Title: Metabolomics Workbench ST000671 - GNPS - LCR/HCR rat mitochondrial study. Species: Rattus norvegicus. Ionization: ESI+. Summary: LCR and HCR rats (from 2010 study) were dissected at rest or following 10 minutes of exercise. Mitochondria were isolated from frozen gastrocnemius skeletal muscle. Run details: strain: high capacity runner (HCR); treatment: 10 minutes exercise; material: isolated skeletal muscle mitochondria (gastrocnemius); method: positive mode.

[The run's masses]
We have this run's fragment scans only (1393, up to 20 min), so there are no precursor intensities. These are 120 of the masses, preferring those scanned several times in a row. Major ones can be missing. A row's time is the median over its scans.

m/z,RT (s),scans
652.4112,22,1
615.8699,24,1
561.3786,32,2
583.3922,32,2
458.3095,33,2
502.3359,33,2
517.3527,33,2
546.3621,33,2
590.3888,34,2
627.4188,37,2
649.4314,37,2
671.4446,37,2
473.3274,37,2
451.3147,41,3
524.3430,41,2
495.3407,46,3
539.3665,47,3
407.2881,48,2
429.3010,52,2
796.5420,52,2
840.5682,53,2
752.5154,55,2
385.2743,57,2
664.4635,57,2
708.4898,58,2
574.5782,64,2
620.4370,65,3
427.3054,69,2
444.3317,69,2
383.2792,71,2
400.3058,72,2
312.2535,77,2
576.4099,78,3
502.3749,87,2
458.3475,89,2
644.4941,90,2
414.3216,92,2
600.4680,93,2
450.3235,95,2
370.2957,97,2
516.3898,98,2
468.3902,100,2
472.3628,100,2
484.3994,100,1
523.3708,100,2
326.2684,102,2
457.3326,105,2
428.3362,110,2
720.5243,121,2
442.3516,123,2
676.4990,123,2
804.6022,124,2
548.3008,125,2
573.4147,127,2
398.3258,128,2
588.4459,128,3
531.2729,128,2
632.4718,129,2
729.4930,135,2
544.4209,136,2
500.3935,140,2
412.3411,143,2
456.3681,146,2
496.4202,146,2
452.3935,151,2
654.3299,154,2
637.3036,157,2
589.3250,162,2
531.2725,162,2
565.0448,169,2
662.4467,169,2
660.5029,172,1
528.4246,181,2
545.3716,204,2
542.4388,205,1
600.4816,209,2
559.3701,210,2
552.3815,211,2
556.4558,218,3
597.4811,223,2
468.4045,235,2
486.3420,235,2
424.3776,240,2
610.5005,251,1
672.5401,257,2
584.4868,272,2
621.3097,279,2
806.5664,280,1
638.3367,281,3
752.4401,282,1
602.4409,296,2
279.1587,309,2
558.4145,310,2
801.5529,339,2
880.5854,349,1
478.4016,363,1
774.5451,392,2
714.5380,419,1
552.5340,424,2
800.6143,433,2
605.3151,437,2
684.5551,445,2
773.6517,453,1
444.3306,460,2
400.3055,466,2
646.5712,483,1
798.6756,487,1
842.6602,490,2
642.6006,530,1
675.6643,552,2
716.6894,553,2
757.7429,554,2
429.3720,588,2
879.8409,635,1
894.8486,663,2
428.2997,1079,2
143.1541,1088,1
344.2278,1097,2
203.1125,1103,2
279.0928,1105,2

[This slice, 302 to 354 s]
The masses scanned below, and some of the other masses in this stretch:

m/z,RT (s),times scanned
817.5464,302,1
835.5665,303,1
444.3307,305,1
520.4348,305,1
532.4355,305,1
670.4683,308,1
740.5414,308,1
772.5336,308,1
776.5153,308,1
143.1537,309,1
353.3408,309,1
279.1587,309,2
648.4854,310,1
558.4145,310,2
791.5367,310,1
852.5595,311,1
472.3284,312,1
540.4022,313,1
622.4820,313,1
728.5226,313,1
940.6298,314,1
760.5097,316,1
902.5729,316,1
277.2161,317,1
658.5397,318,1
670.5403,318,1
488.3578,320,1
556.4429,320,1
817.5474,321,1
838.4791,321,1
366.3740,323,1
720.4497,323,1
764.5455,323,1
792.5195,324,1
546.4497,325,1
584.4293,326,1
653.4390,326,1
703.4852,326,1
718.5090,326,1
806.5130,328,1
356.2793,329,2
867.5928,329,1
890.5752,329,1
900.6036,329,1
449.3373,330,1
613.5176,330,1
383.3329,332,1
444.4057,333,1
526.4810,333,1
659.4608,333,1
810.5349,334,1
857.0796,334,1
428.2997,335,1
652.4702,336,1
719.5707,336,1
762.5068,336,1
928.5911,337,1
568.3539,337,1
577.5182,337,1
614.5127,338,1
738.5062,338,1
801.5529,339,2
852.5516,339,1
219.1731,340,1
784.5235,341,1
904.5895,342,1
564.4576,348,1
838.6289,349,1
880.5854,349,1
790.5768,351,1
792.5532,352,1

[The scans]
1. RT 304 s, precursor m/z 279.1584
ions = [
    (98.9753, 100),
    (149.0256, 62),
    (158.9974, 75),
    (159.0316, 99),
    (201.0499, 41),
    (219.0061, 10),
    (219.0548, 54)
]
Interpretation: Probably not a sample metabolite as such: calcium adduct ion, CaC10H27N2O4+.

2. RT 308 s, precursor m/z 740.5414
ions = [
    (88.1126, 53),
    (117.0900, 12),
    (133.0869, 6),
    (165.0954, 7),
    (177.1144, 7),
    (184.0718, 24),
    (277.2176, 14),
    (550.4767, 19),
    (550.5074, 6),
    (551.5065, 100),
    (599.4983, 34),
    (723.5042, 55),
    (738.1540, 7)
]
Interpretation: Ion formula probably C38H79NO10P+. Likely class: Glycerophospholipids.
Peak assignments:
  277.2176 = C18H29O2+
  551.5065 = C35H67O4+

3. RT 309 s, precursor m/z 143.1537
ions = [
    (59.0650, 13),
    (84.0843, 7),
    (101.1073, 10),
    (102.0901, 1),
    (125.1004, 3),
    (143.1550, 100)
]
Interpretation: Ion C8H19N2+, likely [M+H]+ of C8H18N2; structure open.

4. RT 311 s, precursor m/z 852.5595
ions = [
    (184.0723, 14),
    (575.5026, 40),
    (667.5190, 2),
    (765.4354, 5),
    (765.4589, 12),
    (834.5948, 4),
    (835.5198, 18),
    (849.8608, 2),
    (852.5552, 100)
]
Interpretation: Precursor ion composition C43H83NO13P+; no structure assigned.
Peak assignments:
  575.5026 = C37H67O4+
  765.4589 = C38H70O13P+ (C5H13N lost)
  852.5552 = C43H83NO13P+ precursor

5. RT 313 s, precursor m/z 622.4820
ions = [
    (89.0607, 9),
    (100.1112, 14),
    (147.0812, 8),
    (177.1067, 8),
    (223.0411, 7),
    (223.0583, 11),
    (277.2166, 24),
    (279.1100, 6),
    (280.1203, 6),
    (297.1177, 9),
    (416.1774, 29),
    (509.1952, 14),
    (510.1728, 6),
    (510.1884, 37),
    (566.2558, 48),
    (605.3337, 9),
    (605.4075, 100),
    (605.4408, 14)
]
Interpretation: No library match. No confident formula. Fragments with one fitting formula: 100.1112 C6H14N+, 89.0607 C4H9O2+.

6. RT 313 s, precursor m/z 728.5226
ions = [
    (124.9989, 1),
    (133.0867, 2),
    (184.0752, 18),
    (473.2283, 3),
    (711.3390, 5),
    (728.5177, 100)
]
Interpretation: PC 32:3, C40H74NO8P, [M+H]+; phosphatidylcholine by its class-specific fragments. Sum composition; the individual chains are not resolved.
Peak assignments:
  184.0752 = C12H10NO+
  473.2283 = C23H38O8P+
  728.5177 = C40H75NO8P+ precursor

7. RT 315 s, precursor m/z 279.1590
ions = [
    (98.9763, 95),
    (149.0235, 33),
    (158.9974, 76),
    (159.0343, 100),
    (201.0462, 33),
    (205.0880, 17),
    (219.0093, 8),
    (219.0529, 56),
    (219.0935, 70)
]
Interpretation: Probably not a sample metabolite as such: calcium adduct ion, CaC10H27N2O4+.

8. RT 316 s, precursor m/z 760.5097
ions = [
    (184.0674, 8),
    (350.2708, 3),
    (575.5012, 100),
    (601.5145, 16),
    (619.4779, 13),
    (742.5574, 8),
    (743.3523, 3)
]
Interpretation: Fragments are those of a phosphatidylserine. Mass fits PS 34:2, C40H74NO10P, as [M+H]+. Only the total of carbons and double bonds is known.
Peak assignments:
  575.5012 = C37H67O4+

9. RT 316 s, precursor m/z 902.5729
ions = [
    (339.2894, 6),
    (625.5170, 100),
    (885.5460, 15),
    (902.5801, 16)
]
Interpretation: Ion C47H85NO13P+, likely [M+NH4]+ of C47H81O13P; structure open. Likely class: Glycerophospholipids.
Peak assignments:
  339.2894 = C21H39O3+
  885.5460 = C47H82O13P+ (NH3 lost)
  902.5801 = C47H85NO13P+ precursor

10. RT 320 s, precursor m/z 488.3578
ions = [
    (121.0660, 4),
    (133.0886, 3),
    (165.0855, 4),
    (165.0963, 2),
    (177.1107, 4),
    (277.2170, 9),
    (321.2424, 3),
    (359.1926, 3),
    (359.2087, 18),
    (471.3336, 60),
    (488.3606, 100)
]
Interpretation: [M+NH4]+ of C26H46O7; a weak lead is CC(C)(C)CC(C)(C)c1ccc(OCCOCCOCCOCCOCCOCCO)cc1 or something close to it.
Possible structures for C26H46O7 [M+NH4]+ (probability):
  CC(C)(C)CC(C)(C)c1ccc(OCCOCCOCCOCCOCCOCCO)cc1: 0.45
  other: 0.55
Peak assignments:
  121.0660 = C8H9O+
  359.2087 = C18H31O7+
  471.3336 = C26H47O7+ (NH3 lost)
  488.3606 = C26H50NO7+ precursor

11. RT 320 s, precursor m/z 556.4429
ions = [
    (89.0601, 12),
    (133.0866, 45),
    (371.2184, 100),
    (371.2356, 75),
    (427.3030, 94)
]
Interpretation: Ion formula probably C28H62NO9+. A better scan would help confirm this.

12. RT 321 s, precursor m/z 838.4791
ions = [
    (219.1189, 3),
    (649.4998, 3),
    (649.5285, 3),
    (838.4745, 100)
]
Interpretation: Ion formula probably C48H69KN3O7+. Another ion of the same compound would help confirm this.

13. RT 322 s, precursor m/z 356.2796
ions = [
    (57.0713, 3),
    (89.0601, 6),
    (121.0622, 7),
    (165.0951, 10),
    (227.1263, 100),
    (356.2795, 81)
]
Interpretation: Composition C20H38NO4+; not identified further. A better scan would help confirm this.

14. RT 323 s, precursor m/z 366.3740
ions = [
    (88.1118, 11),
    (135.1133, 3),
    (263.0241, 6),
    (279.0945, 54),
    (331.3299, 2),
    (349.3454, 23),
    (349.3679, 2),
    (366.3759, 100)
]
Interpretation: Ion formula probably C24H48NO+.

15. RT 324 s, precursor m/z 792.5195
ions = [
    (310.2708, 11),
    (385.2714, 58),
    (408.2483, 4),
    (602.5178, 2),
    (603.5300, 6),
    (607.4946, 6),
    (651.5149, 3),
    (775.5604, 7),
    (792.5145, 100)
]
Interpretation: Ion formula probably C44H75NO9P+. A better scan would help confirm this.
Peak assignments:
  385.2714 = C18H42O6P+
  602.5178 = C38H68NO4+
  607.4946 = C37H67O6+
  792.5145 = C44H75NO9P+ precursor

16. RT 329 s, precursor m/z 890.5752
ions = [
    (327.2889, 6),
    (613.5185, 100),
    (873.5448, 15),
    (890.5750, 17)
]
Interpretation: Ion C46H85NO13P+, likely [M+NH4]+ of C46H81O13P; structure open.
Peak assignments:
  327.2889 = C20H39O3+
  613.5185 = C40H69O4+
  873.5448 = C46H82O13P+ (NH3 lost)
  890.5750 = C46H85NO13P+ precursor

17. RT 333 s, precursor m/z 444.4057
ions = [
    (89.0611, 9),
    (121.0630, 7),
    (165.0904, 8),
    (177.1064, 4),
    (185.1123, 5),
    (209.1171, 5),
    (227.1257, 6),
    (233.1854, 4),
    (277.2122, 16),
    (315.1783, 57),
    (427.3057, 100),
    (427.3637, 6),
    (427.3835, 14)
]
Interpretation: Composition C26H54NO4+; not identified further. A better scan would help confirm this. Some main peaks are unassigned, so the spectrum may be mixed.

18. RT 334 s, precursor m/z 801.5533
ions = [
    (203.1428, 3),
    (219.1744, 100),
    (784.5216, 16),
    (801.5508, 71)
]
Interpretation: Tentatively Irganox 3114, CC(C)(C)c1cc(Cn2c(=O)n(Cc3cc(C(C)(C)C)c(O)c(C(C)(C)C)c3)c(=O)n(Cc3cc(C(C)(C)C)c(O)c(C(C)(C)C)c3)c2=O)cc(C(C)(C)C)c1O (C48H69N3O6, [M+NH4]+).
Possible structures for C48H69N3O6 [M+NH4]+ (probability):
  Irganox 3114, CC(C)(C)c1cc(Cn2c(=O)n(Cc3cc(C(C)(C)C)c(O)c(C(C)(C)C)c3)c(=O)n(Cc3cc(C(C)(C)C)c(O)c(C(C)(C)C)c3)c2=O)cc(C(C)(C)C)c1O: 0.65
  other: 0.35
Peak assignments:
  219.1744 = C15H23O+
  801.5508 = C48H73N4O6+ precursor

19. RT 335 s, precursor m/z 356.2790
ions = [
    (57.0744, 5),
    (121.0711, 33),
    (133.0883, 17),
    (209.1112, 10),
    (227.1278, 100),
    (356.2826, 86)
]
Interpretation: Ion formula probably C20H38NO4+.
Peak assignments:
  227.1278 = C12H19O4+
  356.2826 = C20H38NO4+ precursor

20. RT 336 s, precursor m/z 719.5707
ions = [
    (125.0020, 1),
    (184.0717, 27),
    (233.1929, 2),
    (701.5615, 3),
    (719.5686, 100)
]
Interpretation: Ion formula probably C39H80N2O7P+. A better scan would help confirm this.

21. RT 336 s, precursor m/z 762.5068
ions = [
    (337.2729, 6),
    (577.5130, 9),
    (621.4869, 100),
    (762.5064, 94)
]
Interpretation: Ion formula probably C43H73NO8P+.

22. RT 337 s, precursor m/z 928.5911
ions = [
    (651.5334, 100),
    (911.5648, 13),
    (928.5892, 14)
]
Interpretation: Tentatively the lipid PI 40:6 (C49H83O13P, [M+NH4]+).
Peak assignments:
  911.5648 = C49H84O13P+ (NH3 lost)
  928.5892 = C49H87NO13P+ precursor

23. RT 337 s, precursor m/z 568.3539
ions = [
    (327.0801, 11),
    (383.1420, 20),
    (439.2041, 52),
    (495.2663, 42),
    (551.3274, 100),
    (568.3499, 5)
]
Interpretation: Ion C34H51NO4P+, likely [M+NH4]+ of C34H47O4P; structure open.
Possible structures for C34H47O4P [M+NH4]+ (probability):
  bis(2,4-ditert-butylphenyl) phenyl phosphate, CC(C)(C)c1ccc(OP(=O)(Oc2ccccc2)Oc2ccc(C(C)(C)C)cc2C(C)(C)C)c(C(C)(C)C)c1: 0.22
  CC(C)(C)c1ccc(OP(=O)(Oc2ccc(C(C)(C)C)cc2)Oc2ccc(C(C)(C)C)cc2C(C)(C)C)cc1 (in silico): 0.12
  other: 0.66
Peak assignments:
  327.0801 = C18H16O4P+
  383.1420 = C22H24O4P+
  439.2041 = C26H32O4P+
  495.2663 = C30H40O4P+ (C4H11N lost)
  551.3274 = C34H48O4P+ (NH3 lost)
  568.3499 = C34H51NO4P+ precursor

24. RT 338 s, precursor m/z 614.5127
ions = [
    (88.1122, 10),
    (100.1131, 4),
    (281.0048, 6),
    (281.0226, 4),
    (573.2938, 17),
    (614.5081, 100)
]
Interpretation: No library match. No confident formula. Fragments with one fitting formula: 100.1131 C6H14N+, 88.1122 C5H14N+.

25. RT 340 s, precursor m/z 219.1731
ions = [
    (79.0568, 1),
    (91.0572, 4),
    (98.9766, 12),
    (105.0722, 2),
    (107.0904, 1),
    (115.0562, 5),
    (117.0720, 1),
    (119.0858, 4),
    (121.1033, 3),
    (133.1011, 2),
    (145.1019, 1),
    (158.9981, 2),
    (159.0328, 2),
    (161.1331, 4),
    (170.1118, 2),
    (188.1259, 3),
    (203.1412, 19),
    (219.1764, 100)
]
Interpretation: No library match. No confident formula. Fragments with one fitting formula: 161.1331 C12H17+, 145.1019 C11H13+, 133.1011 C10H13+, 119.0858 C9H11+.

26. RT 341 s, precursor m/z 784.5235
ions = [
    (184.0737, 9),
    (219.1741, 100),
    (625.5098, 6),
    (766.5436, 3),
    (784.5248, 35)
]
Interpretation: Elutes with scan 18, and together they fit one molecule, C48H69N3O6, as [M+NH4]+ there and [M+H]+ here. Tentatively Irganox 3114, CC(C)(C)c1cc(Cn2c(=O)n(Cc3cc(C(C)(C)C)c(O)c(C(C)(C)C)c3)c(=O)n(Cc3cc(C(C)(C)C)c(O)c(C(C)(C)C)c3)c2=O)cc(C(C)(C)C)c1O (C48H69N3O6, [M+H]+).
Possible structures for C48H69N3O6 [M+H]+ (probability):
  Irganox 3114, CC(C)(C)c1cc(Cn2c(=O)n(Cc3cc(C(C)(C)C)c(O)c(C(C)(C)C)c3)c(=O)n(Cc3cc(C(C)(C)C)c(O)c(C(C)(C)C)c3)c2=O)cc(C(C)(C)C)c1O: 0.59
  CC(C)(C)c1cc(Cn2c(=O)n(Cc3cc(C(C)(C)C)c(O)c(C(C)(C)C)c3)c(=O)n(Cc3ccc(C(C)(C)C)c(O)c3C(C)(C)C)c2=O)cc(C(C)(C)C)c1O: 0.03
  other: 0.38
Peak assignments:
  219.1741 = C15H23O+
  625.5098 = C43H65N2O+
  784.5248 = C48H70N3O6+ precursor

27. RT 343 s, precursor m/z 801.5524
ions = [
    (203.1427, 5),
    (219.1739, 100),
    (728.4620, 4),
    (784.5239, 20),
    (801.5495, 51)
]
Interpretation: Tentatively Irganox 3114, CC(C)(C)c1cc(Cn2c(=O)n(Cc3cc(C(C)(C)C)c(O)c(C(C)(C)C)c3)c(=O)n(Cc3cc(C(C)(C)C)c(O)c(C(C)(C)C)c3)c2=O)cc(C(C)(C)C)c1O (C48H69N3O6, [M+NH4]+).
Possible structures for C48H69N3O6 [M+NH4]+ (probability):
  Irganox 3114, CC(C)(C)c1cc(Cn2c(=O)n(Cc3cc(C(C)(C)C)c(O)c(C(C)(C)C)c3)c(=O)n(Cc3cc(C(C)(C)C)c(O)c(C(C)(C)C)c3)c2=O)cc(C(C)(C)C)c1O: 0.65
  other: 0.35
Peak assignments:
  203.1427 = C14H19O+
  219.1739 = C15H23O+
  784.5239 = C48H70N3O6+ (NH3 lost)
  801.5495 = C48H73N4O6+ precursor

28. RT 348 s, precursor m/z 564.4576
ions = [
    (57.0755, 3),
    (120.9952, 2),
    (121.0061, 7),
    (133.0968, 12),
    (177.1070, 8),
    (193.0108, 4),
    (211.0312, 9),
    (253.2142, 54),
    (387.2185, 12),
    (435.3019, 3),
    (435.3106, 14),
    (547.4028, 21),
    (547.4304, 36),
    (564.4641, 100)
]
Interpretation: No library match. No confident formula. Neutral losses: NH3 to 547.4304. Fragments with one fitting formula: 133.0968 C5H13N2O2+.

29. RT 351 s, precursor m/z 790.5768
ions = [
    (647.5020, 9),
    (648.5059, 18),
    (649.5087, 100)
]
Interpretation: Ion formula probably C46H81NO7P+.

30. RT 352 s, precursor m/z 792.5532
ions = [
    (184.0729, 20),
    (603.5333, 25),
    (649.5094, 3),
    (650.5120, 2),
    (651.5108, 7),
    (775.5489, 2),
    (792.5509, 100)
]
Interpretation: Ion formula probably C45H79NO8P+.
Peak assignments:
  184.0729 = C5H15NO4P+
  603.5333 = C39H71O4+
  651.5108 = C39H72O5P+
  792.5509 = C45H79NO8P+ precursor

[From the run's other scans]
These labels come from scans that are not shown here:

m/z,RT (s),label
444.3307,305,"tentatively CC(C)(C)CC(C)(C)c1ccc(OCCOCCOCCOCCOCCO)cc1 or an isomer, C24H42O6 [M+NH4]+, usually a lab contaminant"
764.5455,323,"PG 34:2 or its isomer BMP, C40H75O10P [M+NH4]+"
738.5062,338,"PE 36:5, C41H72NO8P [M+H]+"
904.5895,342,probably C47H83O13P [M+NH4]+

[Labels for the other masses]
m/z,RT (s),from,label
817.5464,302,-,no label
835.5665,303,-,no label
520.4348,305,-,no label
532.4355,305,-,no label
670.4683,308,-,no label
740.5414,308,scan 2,tentatively C38H79NO10P+
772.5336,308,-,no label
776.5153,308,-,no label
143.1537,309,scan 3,probably C8H18N2 [M+H]+
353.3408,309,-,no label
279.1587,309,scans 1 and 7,probably a calcium adduct ion
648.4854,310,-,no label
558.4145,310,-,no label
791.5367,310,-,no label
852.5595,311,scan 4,C43H83NO13P+
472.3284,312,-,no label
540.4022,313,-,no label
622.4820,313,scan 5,no label
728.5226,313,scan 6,"PC 32:3, C40H74NO8P [M+H]+"
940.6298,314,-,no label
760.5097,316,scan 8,"PS 34:2, C40H74NO10P [M+H]+"
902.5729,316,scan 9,probably C47H81O13P [M+NH4]+
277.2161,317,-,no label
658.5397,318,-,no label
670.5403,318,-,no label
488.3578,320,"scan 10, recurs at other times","tentatively CC(C)(C)CC(C)(C)c1ccc(OCCOCCOCCOCCOCCOCCO)cc1 or an isomer, C26H46O7 [M+NH4]+, usually a lab contaminant (perhaps background, or a peak's tail)"
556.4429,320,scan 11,tentatively C28H62NO9+
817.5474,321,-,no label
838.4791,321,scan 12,tentatively C48H69KN3O7+
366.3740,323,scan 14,tentatively C24H48NO+
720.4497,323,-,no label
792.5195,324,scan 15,tentatively C44H75NO9P+
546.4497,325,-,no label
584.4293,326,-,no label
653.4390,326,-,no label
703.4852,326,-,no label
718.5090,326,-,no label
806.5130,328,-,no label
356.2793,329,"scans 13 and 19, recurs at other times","probably C20H38NO4+ (perhaps background, or a peak's tail)"
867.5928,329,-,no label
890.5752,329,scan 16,probably C46H81O13P [M+NH4]+
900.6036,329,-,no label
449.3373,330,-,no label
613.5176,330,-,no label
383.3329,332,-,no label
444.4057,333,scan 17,probably C26H54NO4+ (the spectrum may be mixed)
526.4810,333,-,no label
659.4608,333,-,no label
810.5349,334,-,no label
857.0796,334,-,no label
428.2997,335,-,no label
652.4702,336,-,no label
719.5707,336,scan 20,tentatively C39H80N2O7P+
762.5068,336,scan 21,tentatively C43H73NO8P+
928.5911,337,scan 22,"tentatively PI 40:6, C49H83O13P [M+NH4]+"
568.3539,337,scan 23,probably C34H47O4P [M+NH4]+
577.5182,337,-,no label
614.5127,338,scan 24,no label
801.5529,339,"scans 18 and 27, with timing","probably [M+NH4]+ of the molecule that gives 784.5235 (tentatively Irganox 3114), usually a lab contaminant"
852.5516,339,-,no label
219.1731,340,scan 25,no label
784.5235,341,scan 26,"tentatively Irganox 3114, C48H69N3O6 [M+H]+, usually a lab contaminant"
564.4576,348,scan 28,no label
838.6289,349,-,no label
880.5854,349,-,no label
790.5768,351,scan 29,tentatively C46H81NO7P+
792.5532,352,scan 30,tentatively C45H79NO8P+

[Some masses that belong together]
- At 341 s, 2 masses probably come from one molecule, tentatively Irganox 3114 (C48H69N3O6), usually a lab contaminant: 784.5235 [M+H]+ and 801.5529 [M+NH4]+.